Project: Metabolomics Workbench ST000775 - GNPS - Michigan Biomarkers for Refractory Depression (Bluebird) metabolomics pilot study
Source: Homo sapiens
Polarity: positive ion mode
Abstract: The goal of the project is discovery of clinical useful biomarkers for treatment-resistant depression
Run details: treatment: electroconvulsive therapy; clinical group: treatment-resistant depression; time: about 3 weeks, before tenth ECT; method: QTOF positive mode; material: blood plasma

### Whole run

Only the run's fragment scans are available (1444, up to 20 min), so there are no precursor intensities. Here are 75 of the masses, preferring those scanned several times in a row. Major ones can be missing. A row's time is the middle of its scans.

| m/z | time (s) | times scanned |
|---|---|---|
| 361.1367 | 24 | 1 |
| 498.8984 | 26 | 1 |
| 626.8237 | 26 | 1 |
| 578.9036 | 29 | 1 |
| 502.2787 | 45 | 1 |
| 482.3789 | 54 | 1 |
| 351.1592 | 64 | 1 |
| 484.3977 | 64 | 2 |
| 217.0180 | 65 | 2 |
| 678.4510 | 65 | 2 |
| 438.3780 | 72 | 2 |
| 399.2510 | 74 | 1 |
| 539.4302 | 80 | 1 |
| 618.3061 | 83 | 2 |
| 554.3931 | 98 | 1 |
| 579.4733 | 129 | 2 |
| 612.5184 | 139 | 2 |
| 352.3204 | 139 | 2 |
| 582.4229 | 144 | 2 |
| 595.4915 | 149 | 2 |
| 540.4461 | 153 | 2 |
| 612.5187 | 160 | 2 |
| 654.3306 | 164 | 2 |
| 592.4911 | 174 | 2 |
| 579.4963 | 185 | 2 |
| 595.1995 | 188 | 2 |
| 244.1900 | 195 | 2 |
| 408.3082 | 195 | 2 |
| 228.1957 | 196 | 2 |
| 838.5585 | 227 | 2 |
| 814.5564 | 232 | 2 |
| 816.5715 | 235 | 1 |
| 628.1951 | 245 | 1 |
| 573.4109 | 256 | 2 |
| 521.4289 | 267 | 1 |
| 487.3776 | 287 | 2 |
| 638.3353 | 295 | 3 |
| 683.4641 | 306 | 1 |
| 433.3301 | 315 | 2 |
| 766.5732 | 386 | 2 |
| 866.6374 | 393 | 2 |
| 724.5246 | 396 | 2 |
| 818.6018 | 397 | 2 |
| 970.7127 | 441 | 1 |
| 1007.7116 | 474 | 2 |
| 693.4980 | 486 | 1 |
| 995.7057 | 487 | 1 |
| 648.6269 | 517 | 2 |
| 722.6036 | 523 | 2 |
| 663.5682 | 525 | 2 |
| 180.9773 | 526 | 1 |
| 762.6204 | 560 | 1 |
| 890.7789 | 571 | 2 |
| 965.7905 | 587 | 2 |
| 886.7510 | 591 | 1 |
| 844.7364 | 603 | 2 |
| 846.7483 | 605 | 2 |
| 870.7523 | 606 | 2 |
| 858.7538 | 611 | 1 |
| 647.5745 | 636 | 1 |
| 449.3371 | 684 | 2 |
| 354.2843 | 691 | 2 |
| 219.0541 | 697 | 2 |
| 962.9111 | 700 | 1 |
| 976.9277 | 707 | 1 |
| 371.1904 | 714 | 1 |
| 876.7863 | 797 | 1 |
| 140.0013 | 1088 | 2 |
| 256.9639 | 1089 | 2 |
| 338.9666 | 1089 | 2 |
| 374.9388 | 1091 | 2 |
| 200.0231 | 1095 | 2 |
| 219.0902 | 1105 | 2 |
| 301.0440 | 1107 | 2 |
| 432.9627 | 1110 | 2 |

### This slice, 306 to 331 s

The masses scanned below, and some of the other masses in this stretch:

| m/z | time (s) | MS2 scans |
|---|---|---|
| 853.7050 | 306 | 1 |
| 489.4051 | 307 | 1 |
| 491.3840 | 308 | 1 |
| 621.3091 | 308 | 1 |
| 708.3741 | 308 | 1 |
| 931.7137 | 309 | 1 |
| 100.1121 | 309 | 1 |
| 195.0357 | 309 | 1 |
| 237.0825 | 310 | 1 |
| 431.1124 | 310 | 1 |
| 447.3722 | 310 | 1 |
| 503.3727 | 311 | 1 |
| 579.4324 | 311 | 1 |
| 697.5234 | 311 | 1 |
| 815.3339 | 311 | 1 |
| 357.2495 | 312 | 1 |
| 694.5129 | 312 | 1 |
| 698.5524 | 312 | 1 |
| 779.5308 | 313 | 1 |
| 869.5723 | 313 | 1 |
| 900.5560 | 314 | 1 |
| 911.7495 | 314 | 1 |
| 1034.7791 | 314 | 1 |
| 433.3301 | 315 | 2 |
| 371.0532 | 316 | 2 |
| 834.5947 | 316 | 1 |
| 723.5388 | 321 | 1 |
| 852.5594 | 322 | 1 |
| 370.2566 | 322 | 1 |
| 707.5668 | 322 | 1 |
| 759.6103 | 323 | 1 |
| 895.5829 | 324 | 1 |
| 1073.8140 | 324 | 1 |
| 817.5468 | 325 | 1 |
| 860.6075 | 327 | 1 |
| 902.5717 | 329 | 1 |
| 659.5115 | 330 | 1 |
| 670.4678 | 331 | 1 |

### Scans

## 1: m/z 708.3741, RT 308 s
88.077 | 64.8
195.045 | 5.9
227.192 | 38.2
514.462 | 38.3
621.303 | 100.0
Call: Tentative composition C39H51N5NaO6+. Confidence 0.53.
Fragment ions: m/z 621.303 C35H42N4NaO5+ (loss of C4H9NO) | m/z 195.045 C13H7O2+ | m/z 88.077 C4H10NO+
Structure candidates for C39H51N5O6 [M+Na]+, most likely first: 0.33 O=C(CC1CC(C(=O)N2CCOCC2)C2(CCC3CCCC3)c3[nH]c4cc(-c5ccco5)ccc4c3CCN2C1=O)NCCN1CCOCC1 | 0.67 none of these

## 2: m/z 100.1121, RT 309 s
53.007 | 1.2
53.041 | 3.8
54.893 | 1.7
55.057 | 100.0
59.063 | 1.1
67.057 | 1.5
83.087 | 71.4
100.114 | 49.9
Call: Composition C6H14N+; not identified further.

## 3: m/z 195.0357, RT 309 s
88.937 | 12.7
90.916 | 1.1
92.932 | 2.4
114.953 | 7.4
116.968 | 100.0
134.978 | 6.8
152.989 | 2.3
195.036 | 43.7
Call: Likely inorganic or metal-containing ion. Confidence 0.80.

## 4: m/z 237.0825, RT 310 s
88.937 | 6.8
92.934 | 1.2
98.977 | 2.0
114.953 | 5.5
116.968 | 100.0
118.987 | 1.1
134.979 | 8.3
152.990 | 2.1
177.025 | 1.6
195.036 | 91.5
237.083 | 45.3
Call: Likely inorganic or metal-containing ion. Confidence 0.93.

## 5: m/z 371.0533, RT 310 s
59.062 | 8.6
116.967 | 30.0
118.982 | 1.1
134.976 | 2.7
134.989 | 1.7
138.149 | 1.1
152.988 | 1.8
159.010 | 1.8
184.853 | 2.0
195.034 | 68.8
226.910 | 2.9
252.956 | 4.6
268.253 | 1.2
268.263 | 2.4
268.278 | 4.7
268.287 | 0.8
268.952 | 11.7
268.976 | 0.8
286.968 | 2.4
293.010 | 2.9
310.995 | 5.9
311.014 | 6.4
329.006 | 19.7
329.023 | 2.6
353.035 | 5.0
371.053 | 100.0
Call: Likely metal adduct ion. Confidence 0.78.

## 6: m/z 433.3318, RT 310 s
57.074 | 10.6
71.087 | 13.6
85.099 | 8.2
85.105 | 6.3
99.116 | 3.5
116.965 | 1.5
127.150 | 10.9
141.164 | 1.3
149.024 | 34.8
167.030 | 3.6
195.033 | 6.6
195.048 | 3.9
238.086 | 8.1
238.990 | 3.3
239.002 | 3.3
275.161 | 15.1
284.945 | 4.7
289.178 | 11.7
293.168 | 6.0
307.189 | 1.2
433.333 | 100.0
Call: Tentative composition C27H45O4+. A better scan would help confirm this.

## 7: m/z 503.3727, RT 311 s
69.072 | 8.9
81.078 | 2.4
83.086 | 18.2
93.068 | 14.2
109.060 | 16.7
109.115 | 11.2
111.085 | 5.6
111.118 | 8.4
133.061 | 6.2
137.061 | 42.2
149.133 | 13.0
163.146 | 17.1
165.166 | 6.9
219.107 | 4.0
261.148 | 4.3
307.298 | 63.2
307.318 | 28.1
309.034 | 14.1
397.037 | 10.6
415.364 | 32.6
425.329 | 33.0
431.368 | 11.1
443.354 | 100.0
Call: Tentative composition C31H51O5+.

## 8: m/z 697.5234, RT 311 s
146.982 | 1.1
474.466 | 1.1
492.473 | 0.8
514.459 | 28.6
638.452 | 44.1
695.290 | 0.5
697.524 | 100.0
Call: [M+Na]+ of SM 32:1;O2, C37H75N2O6P. Confidence 0.97.
Fragment ions: m/z 697.524 precursor | m/z 638.452 C34H66NNaO6P+ (loss of C3H9N) | m/z 514.459 C32H61NNaO2+

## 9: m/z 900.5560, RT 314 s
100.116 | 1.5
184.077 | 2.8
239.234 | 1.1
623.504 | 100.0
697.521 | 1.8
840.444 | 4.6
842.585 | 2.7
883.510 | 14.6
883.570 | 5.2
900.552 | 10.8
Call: Lipid: PI 38:6 (C47H79O13P, [M+NH4]+). Only the total of carbons and double bonds is known.

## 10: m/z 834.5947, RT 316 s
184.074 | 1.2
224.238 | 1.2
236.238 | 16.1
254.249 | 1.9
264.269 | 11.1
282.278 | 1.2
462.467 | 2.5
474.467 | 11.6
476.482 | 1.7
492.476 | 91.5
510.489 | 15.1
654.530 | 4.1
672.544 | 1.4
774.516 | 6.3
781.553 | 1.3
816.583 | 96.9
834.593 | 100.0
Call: Tentative: Hex2Cer 32:1;O2 (C44H83NO13, [M+H]+).
Fragment ions: m/z 834.593 precursor | m/z 816.583 C44H82NO12+ (loss of H2O) | m/z 474.467 C32H60NO+ | m/z 264.269 C18H34N+ | m/z 236.238 C16H30N+

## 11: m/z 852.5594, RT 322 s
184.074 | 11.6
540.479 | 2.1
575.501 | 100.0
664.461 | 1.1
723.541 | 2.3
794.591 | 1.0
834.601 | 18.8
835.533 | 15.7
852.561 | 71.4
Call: Fragments are those of a phosphatidylinositol. Mass fits PI 34:2, C43H79O13P, as [M+NH4]+.
Fragment ions: m/z 852.561 precursor | m/z 835.533 C43H80O13P+ (loss of NH3)

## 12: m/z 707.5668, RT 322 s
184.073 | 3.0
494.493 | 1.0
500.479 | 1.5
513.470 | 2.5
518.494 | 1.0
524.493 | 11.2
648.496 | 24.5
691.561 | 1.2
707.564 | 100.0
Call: Losses from the precursor: C3H9N to 648.496. Ranked ion formulas (unconfirmed): C38H80N2O7P+, score 0.11.

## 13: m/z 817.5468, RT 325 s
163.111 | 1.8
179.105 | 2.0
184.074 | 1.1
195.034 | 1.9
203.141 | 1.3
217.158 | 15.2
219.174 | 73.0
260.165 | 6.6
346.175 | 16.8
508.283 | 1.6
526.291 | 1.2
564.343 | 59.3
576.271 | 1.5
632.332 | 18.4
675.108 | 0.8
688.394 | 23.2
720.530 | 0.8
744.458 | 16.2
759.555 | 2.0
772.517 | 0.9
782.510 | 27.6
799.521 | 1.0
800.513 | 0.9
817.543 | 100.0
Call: Likely formula C48H69N3O7 ([M+NH4]+, ion C48H73N4O7+). Confidence 0.74.
Fragment ions: m/z 817.543 precursor | m/z 782.510 C48H68N3O6+ (loss of H2O + NH3) | m/z 744.458 C44H62N3O7+ (loss of C4H11N) | m/z 688.394 C40H54N3O7+ | m/z 632.332 C36H46N3O7+ | m/z 564.343 C33H46N3O5+ | m/z 260.165 C16H22NO2+ | m/z 219.174 C15H23O+
Structure candidates for C48H69N3O7 [M+NH4]+, most likely first: 0.12 CC(C)(C)c1cc(Cn2c(=O)n(Cc3cc(C(C)(C)C)c(O)c(C(C)(C)C)c3)c(=O)n(C(O)c3cc(C(C)(C)C)c(O)c(C(C)(C)C)c3)c2=O)cc(C(C)(C)C)c1O (in silico) | 0.04 CC(C)(C)c1cc(Cn2c(=O)n(Cc3cc(C(C)(C)C)c(O)c(C(C)(C)C)c3)c(=O)n(Cc3cc(C(C)(C)C)c(O)c(C(C)(C)CO)c3)c2=O)cc(C(C)(C)C)c1O (in silico) | 0.84 none of these

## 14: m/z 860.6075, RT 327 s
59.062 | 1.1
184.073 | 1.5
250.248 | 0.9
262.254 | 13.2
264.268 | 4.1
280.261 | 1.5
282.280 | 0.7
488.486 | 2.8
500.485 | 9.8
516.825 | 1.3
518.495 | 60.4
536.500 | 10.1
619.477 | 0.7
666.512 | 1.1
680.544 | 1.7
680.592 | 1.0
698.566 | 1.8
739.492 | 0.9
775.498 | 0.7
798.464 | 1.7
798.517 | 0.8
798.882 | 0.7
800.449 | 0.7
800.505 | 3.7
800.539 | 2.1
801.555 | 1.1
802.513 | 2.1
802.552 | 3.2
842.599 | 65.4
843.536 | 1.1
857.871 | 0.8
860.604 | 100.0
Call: [M+H]+ of C46H85NO13. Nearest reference: Hex2Cer 34:2;O2; the fit is partial.
Fragment ions: m/z 860.604 precursor | m/z 842.599 C46H84NO12+ (loss of H2O) | m/z 518.495 C34H64NO2+ | m/z 500.485 C34H62NO+ | m/z 488.486 C33H62NO+ | m/z 264.268 C18H34N+ | m/z 262.254 C18H32N+

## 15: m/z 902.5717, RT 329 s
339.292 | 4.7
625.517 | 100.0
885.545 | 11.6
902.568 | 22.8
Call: Likely formula C47H81O13P ([M+NH4]+, ion C47H85NO13P+). Confidence 1.00.
Fragment ions: m/z 902.568 precursor | m/z 339.292 C21H39O3+

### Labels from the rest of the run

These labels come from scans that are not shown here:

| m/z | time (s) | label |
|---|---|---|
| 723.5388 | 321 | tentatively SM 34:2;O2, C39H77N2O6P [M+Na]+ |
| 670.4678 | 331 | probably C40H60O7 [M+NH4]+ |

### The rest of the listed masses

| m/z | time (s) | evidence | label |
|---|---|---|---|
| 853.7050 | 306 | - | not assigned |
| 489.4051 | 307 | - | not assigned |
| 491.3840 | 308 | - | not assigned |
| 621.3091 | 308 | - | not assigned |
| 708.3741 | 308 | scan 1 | tentatively C39H51N5NaO6+ |
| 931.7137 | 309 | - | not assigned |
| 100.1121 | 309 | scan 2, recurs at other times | probably C6H14N+ (perhaps background, or a peak's tail) |
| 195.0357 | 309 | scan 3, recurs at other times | probably an inorganic or metal-containing ion (perhaps background, or a peak's tail) |
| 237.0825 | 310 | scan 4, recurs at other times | probably an inorganic or metal-containing ion (perhaps background, or a peak's tail) |
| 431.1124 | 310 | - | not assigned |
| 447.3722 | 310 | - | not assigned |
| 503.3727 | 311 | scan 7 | tentatively C31H51O5+ |
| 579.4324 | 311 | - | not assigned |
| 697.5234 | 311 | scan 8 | SM 32:1;O2, C37H75N2O6P [M+Na]+ |
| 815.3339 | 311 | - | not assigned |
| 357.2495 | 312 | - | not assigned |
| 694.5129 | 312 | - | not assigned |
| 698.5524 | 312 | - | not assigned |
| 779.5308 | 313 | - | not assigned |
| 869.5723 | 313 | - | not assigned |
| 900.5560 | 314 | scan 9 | PI 38:6, C47H79O13P [M+NH4]+ |
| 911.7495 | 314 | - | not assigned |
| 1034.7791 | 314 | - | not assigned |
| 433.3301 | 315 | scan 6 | tentatively C27H45O4+ |
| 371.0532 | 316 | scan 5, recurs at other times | probably a metal adduct ion (perhaps background, or a peak's tail) |
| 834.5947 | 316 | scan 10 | tentatively Hex2Cer 32:1;O2 or an isomer, C44H83NO13 [M+H]+ |
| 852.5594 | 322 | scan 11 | PI 34:2, C43H79O13P [M+NH4]+ |
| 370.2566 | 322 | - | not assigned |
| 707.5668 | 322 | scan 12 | not assigned |
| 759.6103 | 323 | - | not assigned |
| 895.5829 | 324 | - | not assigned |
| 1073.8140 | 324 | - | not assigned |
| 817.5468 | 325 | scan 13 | probably C48H69N3O7 [M+NH4]+ |
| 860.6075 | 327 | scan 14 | tentatively Hex2Cer 34:2;O2 or an isomer, C46H85NO13 [M+H]+ |
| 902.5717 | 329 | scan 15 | probably C47H81O13P [M+NH4]+ |
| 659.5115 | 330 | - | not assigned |